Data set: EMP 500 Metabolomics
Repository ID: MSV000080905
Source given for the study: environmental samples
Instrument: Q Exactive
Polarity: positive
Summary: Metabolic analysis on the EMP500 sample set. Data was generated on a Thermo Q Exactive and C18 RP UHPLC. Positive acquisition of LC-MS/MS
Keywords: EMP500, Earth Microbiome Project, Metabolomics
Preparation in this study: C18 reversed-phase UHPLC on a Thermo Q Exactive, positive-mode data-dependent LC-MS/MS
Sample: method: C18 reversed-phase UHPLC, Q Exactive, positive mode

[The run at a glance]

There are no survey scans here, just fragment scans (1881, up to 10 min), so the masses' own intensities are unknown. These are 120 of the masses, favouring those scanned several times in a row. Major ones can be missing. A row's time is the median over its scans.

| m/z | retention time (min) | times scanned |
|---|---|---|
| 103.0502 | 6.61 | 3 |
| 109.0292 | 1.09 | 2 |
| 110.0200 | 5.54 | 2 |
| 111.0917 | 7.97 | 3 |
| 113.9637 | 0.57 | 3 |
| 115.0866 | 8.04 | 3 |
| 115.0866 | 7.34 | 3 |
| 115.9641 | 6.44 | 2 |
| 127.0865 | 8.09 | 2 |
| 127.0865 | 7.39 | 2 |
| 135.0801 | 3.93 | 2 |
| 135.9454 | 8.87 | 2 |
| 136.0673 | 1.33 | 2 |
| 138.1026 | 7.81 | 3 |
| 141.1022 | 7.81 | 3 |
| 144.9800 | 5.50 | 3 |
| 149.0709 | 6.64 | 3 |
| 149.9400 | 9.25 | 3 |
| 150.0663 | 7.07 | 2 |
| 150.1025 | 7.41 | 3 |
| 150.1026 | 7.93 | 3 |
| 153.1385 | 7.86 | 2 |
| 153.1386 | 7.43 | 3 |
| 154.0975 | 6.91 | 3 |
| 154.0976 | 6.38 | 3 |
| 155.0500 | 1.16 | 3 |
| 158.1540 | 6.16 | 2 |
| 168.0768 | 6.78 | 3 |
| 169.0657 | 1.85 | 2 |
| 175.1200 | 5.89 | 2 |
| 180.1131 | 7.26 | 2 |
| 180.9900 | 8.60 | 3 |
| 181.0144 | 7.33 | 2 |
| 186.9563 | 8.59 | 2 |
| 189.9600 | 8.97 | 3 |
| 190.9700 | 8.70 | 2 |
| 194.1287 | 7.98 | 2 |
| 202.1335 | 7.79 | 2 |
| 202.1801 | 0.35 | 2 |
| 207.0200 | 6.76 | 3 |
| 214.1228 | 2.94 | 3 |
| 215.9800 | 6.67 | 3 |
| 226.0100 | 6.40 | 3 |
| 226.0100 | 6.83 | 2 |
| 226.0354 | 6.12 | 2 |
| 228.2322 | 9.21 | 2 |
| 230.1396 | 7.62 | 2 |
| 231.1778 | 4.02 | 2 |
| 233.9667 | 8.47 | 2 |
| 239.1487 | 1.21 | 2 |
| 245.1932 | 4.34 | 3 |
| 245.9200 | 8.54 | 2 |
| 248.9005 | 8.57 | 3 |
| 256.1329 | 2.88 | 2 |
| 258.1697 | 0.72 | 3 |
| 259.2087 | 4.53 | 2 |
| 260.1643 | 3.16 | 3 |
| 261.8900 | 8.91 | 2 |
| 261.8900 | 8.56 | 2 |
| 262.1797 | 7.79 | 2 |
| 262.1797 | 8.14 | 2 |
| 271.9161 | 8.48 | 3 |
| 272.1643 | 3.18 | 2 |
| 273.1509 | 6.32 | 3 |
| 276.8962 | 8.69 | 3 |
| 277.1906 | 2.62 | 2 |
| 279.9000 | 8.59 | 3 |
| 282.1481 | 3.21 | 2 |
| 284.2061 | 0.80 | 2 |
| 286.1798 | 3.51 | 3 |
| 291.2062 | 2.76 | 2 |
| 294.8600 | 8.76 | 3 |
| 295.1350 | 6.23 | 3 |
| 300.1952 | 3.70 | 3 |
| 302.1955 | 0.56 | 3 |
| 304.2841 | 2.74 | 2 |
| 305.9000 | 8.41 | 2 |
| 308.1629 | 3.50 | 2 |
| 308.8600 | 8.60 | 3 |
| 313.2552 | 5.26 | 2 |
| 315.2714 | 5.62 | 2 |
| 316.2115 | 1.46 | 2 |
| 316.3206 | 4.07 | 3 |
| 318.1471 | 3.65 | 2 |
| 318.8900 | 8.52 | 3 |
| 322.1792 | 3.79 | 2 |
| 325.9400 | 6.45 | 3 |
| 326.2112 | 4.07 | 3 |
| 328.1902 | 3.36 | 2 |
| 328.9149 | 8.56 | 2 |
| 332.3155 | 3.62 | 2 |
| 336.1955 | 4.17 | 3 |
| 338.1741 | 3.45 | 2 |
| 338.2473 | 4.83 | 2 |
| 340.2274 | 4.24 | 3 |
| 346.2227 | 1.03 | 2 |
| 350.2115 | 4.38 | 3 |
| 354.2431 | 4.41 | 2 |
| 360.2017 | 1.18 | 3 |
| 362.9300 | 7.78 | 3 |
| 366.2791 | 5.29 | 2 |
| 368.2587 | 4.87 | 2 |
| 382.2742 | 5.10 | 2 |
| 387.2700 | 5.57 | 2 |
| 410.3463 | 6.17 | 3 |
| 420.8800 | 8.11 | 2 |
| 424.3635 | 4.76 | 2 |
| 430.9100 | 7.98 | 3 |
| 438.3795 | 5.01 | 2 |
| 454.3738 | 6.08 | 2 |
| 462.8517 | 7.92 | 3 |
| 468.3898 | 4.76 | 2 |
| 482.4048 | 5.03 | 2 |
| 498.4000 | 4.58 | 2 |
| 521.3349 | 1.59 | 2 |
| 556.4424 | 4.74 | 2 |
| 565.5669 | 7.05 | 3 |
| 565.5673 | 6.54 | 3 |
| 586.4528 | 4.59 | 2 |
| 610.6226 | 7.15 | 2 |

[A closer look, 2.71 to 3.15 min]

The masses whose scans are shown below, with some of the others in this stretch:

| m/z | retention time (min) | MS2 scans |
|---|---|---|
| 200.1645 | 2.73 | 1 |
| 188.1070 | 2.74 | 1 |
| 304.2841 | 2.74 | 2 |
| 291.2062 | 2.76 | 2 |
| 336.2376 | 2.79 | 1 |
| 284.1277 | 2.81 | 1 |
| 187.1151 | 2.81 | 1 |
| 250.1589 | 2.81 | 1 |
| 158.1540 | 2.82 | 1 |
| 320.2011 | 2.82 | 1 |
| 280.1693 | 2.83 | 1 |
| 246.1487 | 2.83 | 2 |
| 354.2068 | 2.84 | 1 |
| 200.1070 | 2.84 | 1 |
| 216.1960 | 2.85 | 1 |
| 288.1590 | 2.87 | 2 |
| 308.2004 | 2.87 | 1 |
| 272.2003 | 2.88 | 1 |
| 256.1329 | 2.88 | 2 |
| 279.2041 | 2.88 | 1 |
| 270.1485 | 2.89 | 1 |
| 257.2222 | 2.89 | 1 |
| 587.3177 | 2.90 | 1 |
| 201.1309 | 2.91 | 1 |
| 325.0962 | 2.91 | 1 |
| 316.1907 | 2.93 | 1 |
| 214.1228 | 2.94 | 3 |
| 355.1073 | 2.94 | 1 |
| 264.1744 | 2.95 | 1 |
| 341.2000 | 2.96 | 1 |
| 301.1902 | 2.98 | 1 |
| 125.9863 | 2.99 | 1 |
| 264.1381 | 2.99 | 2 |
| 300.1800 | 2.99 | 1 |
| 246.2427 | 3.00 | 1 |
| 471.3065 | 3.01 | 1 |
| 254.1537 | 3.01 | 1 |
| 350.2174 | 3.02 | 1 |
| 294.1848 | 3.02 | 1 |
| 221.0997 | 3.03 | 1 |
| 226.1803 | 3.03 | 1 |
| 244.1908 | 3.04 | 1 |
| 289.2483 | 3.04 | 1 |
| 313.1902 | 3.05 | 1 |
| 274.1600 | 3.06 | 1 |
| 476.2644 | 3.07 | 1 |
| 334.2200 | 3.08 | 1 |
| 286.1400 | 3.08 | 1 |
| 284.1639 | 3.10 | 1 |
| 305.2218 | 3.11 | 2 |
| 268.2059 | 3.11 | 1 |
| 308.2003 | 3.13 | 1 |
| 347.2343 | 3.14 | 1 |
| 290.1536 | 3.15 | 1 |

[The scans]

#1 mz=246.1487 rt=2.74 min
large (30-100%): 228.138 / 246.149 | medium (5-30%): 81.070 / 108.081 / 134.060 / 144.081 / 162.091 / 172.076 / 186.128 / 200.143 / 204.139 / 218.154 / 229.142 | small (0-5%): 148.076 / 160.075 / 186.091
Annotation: Composition C15H20NO2+; not identified further. Confidence 1.00.
Peak assignments: 81.070: C6H9+; 108.081: C7H10N+; 134.060: C8H8NO+; 144.081: C10H10N+; 148.076: C9H10NO+ (loss of C6H10O); 160.075: C10H10NO+ (loss of C5H10O); 162.091: C10H12NO+ (loss of C5H8O); 172.076: C11H10NO+ (loss of C4H10O); 186.091: C12H12NO+ (loss of C3H8O); 186.128: C13H16N+ (loss of C2H4O2); 200.143: C14H18N+ (loss of CH2O2); 204.139: C13H18NO+ (loss of C2H2O); 218.154: C14H20NO+ (loss of CO); 228.138: C15H18NO+ (loss of H2O); 246.149: C15H20NO2+ precursor

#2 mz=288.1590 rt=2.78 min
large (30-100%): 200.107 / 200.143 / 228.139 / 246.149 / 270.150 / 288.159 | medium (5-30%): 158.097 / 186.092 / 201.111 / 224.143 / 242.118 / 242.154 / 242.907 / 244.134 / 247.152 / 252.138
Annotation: Likely formula C17H21NO3 ([M+H]+, ion C17H22NO3+). Confidence 0.95.
Peak assignments: 158.097: C11H12N+; 186.092: C12H12NO+; 200.107: C13H14NO+ (loss of C4H8O2); 200.143: C14H18N+ (loss of C3H4O3); 224.143: C16H18N+ (loss of CH2O2 + H2O); 228.139: C15H18NO+ (loss of C2H4O2); 242.118: C15H16NO2+ (loss of C2H6O); 242.154: C16H20NO+ (loss of CH2O2); 244.134: C15H18NO2+ (loss of C2H4O); 246.149: C15H20NO2+ (loss of C2H2O); 252.138: C17H18NO+ (loss of 2 H2O); 270.150: C17H20NO2+ (loss of H2O); 288.159: C17H22NO3+ precursor

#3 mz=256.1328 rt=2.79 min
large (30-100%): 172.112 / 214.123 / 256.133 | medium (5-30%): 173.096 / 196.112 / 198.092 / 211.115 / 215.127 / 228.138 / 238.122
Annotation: Composition C16H18NO2+; not identified further. Confidence 0.98.
Peak assignments: 172.112: C12H14N+ (loss of C4H4O2); 173.096: C12H13O+ (loss of C4H5NO); 196.112: C14H14N+ (loss of C2H4O2); 198.092: C13H12NO+ (loss of C3H6O); 214.123: C14H16NO+ (loss of C2H2O); 228.138: C15H18NO+ (loss of CO); 238.122: C16H16NO+ (loss of H2O); 256.133: C16H18NO2+ precursor

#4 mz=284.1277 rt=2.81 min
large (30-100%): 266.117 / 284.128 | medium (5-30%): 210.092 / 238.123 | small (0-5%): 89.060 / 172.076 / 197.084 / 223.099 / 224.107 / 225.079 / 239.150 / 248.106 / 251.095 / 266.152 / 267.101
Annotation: Likely formula C17H17NO3 ([M+H]+, ion C17H18NO3+). Confidence 0.93.
Peak assignments: 172.076: C11H10NO+; 210.092: C14H12NO+ (loss of C3H6O2); 224.107: C15H14NO+ (loss of C2H4O2); 238.123: C16H16NO+ (loss of CH2O2); 248.106: C17H14NO+ (loss of 2 H2O); 266.117: C17H16NO2+ (loss of H2O); 267.101: C17H15O3+ (loss of NH3); 284.128: C17H18NO3+ precursor

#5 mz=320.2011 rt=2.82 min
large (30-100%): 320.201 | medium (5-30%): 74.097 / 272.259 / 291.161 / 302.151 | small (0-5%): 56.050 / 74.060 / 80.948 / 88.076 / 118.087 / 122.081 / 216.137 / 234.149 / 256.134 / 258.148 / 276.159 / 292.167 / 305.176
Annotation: Fragments with one fitting formula: 122.081 C4H12NO3+, 118.087 C5H12NO2+, 88.076 C4H10NO+, 74.097 C4H12N+, 74.060 C3H8NO+, 56.050 C3H6N+.

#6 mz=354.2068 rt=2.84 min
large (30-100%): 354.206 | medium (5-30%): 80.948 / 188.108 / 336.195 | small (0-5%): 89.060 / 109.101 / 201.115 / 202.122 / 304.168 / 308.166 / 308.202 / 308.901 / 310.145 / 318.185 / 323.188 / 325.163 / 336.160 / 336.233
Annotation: Composition C22H28NO3+; not identified further. Confidence 0.99.
Peak assignments: 109.101: C8H13+; 188.108: C12H14NO+; 202.122: C13H16NO+; 308.166: C20H22NO2+ (loss of C2H6O); 308.202: C21H26NO+ (loss of CH2O2); 310.145: C19H20NO3+ (loss of C3H8); 318.185: C22H24NO+ (loss of 2 H2O); 323.188: C21H25NO2+•; 336.195: C22H26NO2+ (loss of H2O); 354.206: C22H28NO3+ precursor

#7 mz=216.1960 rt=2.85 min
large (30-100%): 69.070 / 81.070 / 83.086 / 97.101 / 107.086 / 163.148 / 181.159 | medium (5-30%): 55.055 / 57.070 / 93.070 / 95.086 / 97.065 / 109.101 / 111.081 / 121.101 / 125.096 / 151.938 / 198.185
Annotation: Composition C12H26NO2+; not identified further. Confidence 1.00.
Peak assignments: 55.055: C4H7+; 57.070: C4H9+; 69.070: C5H9+; 81.070: C6H9+; 83.086: C6H11+; 93.070: C7H9+; 95.086: C7H11+; 97.065: C6H9O+; 97.101: C7H13+; 107.086: C8H11+; 109.101: C8H13+; 111.081: C7H11O+; 121.101: C9H13+; 163.148: C12H19+ (loss of 2 H2O + NH3); 181.159: C12H21O+ (loss of H2O + NH3); 198.185: C12H24NO+ (loss of H2O)

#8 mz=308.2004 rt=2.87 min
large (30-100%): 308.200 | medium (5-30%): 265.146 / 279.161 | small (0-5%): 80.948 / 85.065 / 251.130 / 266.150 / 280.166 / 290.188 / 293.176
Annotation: Ion formula probably C21H26NO+. Confidence 0.56.
Peak assignments: 85.065: C5H9O+; 265.146: C18H19NO+•; 279.161: C19H21NO+•; 293.176: C20H23NO+•; 308.200: C21H26NO+ precursor

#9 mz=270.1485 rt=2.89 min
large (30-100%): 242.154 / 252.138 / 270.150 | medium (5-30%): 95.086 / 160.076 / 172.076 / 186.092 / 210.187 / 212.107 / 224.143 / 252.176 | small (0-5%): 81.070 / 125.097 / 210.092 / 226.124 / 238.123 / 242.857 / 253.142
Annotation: Comes out with scan 2, and the two masses fit one molecule, C17H21NO3, as [M+H]+ there and [M+H-H2O]+ here. The ion is then C17H20NO2+.
Peak assignments: 81.070: C6H9+; 95.086: C7H11+; 125.097: C8H13O+; 160.076: C10H10NO+; 172.076: C11H10NO+ (loss of C6H10O); 186.092: C12H12NO+ (loss of C5H8O); 210.092: C14H12NO+ (loss of C3H8O); 212.107: C14H14NO+ (loss of C3H6O); 224.143: C16H18N+ (loss of CH2O2); 226.124: C15H16NO+ (loss of C2H4O); 238.123: C16H16NO+ (loss of CH4O); 242.154: C16H20NO+ (loss of CO); 252.138: C17H18NO+ (loss of H2O); 270.150: C17H20NO2+ precursor

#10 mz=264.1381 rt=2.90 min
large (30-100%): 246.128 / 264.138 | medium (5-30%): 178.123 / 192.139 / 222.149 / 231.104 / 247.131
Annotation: Likely formula C18H17NO ([M+H]+, ion C18H18NO+). Confidence 0.74.
Peak assignments: 246.128: C18H16N+ (loss of H2O); 264.138: C18H18NO+ precursor

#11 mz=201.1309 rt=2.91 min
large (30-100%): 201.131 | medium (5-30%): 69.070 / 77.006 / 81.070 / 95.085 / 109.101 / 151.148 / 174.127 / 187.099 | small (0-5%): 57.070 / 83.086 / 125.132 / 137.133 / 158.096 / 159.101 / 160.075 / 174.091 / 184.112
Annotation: Composition C11H21OS+; not identified further. Confidence 0.99.
Peak assignments: 57.070: C4H9+; 69.070: C5H9+; 77.006: C2H5OS+; 81.070: C6H9+; 83.086: C6H11+; 95.085: C7H11+; 109.101: C8H13+ (loss of C3H8OS); 125.132: C9H17+ (loss of C2H4OS); 137.133: C10H17+ (loss of CH4OS); 151.148: C11H19+ (loss of H2OS); 201.131: C11H21OS+ precursor

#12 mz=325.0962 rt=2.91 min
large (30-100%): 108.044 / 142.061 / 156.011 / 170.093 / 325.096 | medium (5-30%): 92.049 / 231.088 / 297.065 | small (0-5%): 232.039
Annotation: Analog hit: sulfacytine | CCn1ccc(NS(=O)(=O)c2ccc(N)cc2)nc1=O | [M+H]+ | delta +30.0106 | +CH2O. (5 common, 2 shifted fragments) That gives C13H16N4O4S ([M+H]+). The link is tentative.
Peak assignments: 92.049: C6H6N+; 108.044: C6H6NO+; 142.061: C5H8N3O2+; 156.011: C6H6NO2S+; 170.093: C7H12N3O2+; 325.096: C13H17N4O4S+ precursor

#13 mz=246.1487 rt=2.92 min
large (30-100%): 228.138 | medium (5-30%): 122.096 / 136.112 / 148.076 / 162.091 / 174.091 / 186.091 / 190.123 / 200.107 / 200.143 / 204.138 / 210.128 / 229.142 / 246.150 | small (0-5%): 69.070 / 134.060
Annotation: Composition C15H20NO2+; not identified further. Confidence 1.00.
Peak assignments: 69.070: C5H9+; 122.096: C8H12N+; 134.060: C8H8NO+; 136.112: C9H14N+; 148.076: C9H10NO+ (loss of C6H10O); 162.091: C10H12NO+ (loss of C5H8O); 174.091: C11H12NO+ (loss of C4H8O); 186.091: C12H12NO+ (loss of C3H8O); 190.123: C12H16NO+ (loss of C3H4O); 200.107: C13H14NO+ (loss of C2H6O); 200.143: C14H18N+ (loss of CH2O2); 204.138: C13H18NO+ (loss of C2H2O); 210.128: C15H16N+ (loss of 2 H2O); 228.138: C15H18NO+ (loss of H2O); 246.150: C15H20NO2+ precursor

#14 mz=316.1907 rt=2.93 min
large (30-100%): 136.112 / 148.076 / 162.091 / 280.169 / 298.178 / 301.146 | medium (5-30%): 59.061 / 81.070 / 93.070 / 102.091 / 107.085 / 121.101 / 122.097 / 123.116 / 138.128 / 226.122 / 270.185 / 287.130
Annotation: Likely formula C19H25NO3 ([M+H]+, ion C19H26NO3+). Confidence 0.77.
Peak assignments: 81.070: C6H9+; 93.070: C7H9+; 102.091: C5H12NO+; 107.085: C8H11+; 121.101: C9H13+; 122.097: C8H12N+; 123.116: C9H15+; 136.112: C9H14N+; 138.128: C9H16N+; 148.076: C9H10NO+; 162.091: C10H12NO+; 226.122: C15H16NO+ (loss of C4H10O2); 270.185: C18H24NO+ (loss of CH2O2); 280.169: C19H22NO+ (loss of 2 H2O)

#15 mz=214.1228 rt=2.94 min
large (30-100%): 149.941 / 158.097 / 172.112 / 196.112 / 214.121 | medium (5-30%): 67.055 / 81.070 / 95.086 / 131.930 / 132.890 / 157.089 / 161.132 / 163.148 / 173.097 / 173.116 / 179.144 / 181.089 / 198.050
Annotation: Composition C14H16NO+; not identified further. Confidence 1.00.
Peak assignments: 67.055: C5H7+; 81.070: C6H9+; 95.086: C7H11+; 158.097: C11H12N+ (loss of C3H4O); 172.112: C12H14N+ (loss of C2H2O); 173.097: C12H13O+ (loss of C2H3N); 181.089: C13H11N+•; 196.112: C14H14N+ (loss of H2O); 214.121: C14H16NO+ precursor

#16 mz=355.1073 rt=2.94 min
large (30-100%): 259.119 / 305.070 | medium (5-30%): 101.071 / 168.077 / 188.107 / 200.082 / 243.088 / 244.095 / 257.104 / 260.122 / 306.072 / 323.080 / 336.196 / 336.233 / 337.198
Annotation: Likely formula C14H18N4O5S ([M+H]+, ion C14H19N4O5S+). Confidence 0.95.
Peak assignments: 101.071: C4H9N2O+; 168.077: C7H10N3O2+; 188.107: C12H14NO+; 200.082: C11H10N3O+; 243.088: C12H11N4O2+; 244.095: C12H12N4O2+•; 257.104: C13H13N4O2+; 259.119: C13H15N4O2+ (loss of CH4O3S); 305.070: C13H13N4O3S+; 323.080: C13H15N4O4S+ (loss of CH4O)

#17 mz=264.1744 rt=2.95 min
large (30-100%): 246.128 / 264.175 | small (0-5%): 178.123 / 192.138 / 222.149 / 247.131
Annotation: Composition C19H22N+; not identified further. This scan alone may not settle the call.

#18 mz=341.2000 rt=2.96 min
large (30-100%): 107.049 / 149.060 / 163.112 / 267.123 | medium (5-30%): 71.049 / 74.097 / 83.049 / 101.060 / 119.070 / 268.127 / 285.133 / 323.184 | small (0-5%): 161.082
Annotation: Fragments with one fitting formula: 119.070 C5H11O3+, 83.049 C5H7O+, 74.097 C4H12N+, 71.049 C4H7O+.

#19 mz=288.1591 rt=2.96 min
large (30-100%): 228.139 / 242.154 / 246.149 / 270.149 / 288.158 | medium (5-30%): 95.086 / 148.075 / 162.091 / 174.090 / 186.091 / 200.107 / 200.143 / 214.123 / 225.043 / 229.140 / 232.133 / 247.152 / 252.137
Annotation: Likely formula C17H21NO3 ([M+H]+, ion C17H22NO3+). Confidence 0.96.
Peak assignments: 95.086: C7H11+; 162.091: C10H12NO+; 186.091: C12H12NO+; 200.107: C13H14NO+ (loss of C4H8O2); 200.143: C14H18N+ (loss of C3H4O3); 214.123: C14H16NO+ (loss of C3H6O2); 228.139: C15H18NO+ (loss of C2H4O2); 232.133: C14H18NO2+ (loss of C3H4O); 242.154: C16H20NO+ (loss of CH2O2); 246.149: C15H20NO2+ (loss of C2H2O); 270.149: C17H20NO2+ (loss of H2O); 288.158: C17H22NO3+ precursor

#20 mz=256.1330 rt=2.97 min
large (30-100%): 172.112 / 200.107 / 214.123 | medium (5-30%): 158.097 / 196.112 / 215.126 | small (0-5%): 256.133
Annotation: Likely formula C16H17NO2 ([M+H]+, ion C16H18NO2+). Confidence 0.86.
Peak assignments: 158.097: C11H12N+ (loss of C5H6O2); 172.112: C12H14N+ (loss of C4H4O2); 196.112: C14H14N+ (loss of C2H4O2); 200.107: C13H14NO+ (loss of C3H4O); 214.123: C14H16NO+ (loss of C2H2O); 256.133: C16H18NO2+ precursor

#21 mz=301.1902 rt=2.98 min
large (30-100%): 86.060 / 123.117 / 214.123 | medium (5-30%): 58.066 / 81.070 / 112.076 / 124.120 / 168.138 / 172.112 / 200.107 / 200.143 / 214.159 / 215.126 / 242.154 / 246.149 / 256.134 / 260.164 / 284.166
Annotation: Ion formula probably C18H25N2O2+. This scan alone may not settle the call. Confidence 0.71.
Peak assignments: 58.066: C3H8N+; 81.070: C6H9+; 86.060: C4H8NO+; 112.076: C6H10NO+; 123.117: C9H15+; 168.138: C10H18NO+; 172.112: C12H14N+; 200.107: C13H14NO+; 200.143: C14H18N+; 214.123: C14H16NO+ (loss of C4H9NO); 214.159: C15H20N+ (loss of C3H5NO2); 242.154: C16H20NO+ (loss of C2H5NO); 246.149: C15H20NO2+ (loss of C3H5N); 256.134: C16H18NO2+ (loss of C2H7N); 260.164: C16H22NO2+ (loss of C2H3N); 284.166: C18H22NO2+ (loss of NH3)

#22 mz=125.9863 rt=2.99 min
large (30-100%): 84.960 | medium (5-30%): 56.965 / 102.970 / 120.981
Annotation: Reads as calcium adduct ion (CaC3H4NO2+). Confidence 0.65.

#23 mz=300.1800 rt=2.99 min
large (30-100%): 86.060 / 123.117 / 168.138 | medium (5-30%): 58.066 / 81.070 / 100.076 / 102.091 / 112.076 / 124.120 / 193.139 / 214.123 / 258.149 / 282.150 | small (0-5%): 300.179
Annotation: Composition C15H26NO5+; not identified further. Confidence 1.00.
Peak assignments: 58.066: C3H8N+; 81.070: C6H9+; 86.060: C4H8NO+; 100.076: C5H10NO+; 102.091: C5H12NO+; 112.076: C6H10NO+; 123.117: C9H15+; 168.138: C10H18NO+; 214.123: C14H16NO+; 300.179: C15H26NO5+ precursor

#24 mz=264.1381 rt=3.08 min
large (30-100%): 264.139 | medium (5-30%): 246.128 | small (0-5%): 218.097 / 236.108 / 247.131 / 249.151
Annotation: Ion formula probably C18H18NO+. Confidence 0.89.
Peak assignments: 218.097: C16H12N+ (loss of C2H6O); 236.108: C16H14NO+ (loss of C2H4); 246.128: C18H16N+ (loss of H2O); 264.139: C18H18NO+ precursor

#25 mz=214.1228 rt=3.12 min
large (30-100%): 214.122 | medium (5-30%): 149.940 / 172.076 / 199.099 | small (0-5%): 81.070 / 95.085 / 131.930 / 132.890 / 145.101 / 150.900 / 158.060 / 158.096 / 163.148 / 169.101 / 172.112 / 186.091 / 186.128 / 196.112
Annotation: Composition C14H16NO+; not identified further. Confidence 0.97.
Peak assignments: 81.070: C6H9+; 95.085: C7H11+; 145.101: C11H13+ (loss of C3H3NO); 158.060: C10H8NO+ (loss of C4H8); 158.096: C11H12N+ (loss of C3H4O); 169.101: C13H13+ (loss of CH3NO); 172.076: C11H10NO+ (loss of C3H6); 172.112: C12H14N+ (loss of C2H2O); 186.091: C12H12NO+ (loss of C2H4); 186.128: C13H16N+ (loss of CO); 196.112: C14H14N+ (loss of H2O); 199.099: C13H13NO+•; 214.122: C14H16NO+ precursor

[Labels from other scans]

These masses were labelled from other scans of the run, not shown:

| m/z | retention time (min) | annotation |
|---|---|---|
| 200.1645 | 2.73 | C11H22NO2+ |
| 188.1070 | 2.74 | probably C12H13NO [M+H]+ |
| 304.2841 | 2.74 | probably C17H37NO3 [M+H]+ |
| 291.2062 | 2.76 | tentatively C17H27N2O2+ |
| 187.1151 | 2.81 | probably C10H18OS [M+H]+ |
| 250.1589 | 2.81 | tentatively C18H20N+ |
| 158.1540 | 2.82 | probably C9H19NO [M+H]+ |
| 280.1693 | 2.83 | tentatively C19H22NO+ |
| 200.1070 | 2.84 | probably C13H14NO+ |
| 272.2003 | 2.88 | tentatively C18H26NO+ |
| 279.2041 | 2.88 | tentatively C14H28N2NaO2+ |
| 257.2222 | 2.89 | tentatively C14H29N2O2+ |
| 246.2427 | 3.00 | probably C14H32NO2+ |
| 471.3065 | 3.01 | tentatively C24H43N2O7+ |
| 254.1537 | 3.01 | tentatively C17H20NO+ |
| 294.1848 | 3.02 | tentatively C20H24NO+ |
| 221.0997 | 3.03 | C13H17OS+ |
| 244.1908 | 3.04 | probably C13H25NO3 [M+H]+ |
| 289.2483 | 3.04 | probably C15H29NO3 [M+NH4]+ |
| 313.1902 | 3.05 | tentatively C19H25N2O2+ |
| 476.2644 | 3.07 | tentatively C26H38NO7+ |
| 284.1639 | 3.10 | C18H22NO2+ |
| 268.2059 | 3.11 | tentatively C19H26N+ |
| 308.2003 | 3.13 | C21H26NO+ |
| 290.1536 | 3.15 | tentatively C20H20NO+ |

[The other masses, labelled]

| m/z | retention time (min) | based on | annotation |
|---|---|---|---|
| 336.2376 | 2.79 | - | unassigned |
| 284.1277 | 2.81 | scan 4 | probably C17H17NO3 [M+H]+ |
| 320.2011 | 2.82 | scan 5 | unassigned |
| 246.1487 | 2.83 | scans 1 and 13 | C15H20NO2+ |
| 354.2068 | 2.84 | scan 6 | C22H28NO3+ |
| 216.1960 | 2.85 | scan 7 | C12H26NO2+ |
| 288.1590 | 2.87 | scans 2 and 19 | probably C17H21NO3 [M+H]+ |
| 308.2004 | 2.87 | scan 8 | tentatively C21H26NO+ |
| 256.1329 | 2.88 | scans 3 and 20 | probably C16H17NO2 [M+H]+ |
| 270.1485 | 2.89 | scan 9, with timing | probably [M+H-H2O]+ of the molecule that gives 288.1590 (C17H21NO3) |
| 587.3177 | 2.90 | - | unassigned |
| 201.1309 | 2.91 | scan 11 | C11H21OS+ |
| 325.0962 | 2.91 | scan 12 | probably C13H16N4O4S [M+H]+ |
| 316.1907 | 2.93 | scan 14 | probably C19H25NO3 [M+H]+ |
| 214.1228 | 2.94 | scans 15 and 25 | C14H16NO+ |
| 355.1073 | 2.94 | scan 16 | probably C14H18N4O5S [M+H]+ |
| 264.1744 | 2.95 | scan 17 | probably C19H22N+ |
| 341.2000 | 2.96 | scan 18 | unassigned |
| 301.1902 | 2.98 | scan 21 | tentatively C18H25N2O2+ |
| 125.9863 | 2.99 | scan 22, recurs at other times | probably a calcium adduct ion (perhaps background, or a peak's tail) |
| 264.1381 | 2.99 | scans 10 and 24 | probably C18H17NO [M+H]+ |
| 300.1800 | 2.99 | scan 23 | C15H26NO5+ |
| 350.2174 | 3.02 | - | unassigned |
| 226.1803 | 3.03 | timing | probably [M+H-H2O]+ of the molecule that gives 244.1908 (C13H25NO3) |
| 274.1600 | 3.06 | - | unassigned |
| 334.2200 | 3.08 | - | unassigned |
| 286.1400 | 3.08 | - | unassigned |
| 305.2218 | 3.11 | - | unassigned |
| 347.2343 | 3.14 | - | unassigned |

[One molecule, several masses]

- At 2.87 min, 2 masses probably come from one molecule, C17H21NO3: 288.1590 [M+H]+ and 270.1485 [M+H-H2O]+.
- At 3.04 min, 2 masses probably come from one molecule, C13H25NO3: 244.1908 [M+H]+ and 226.1803 [M+H-H2O]+.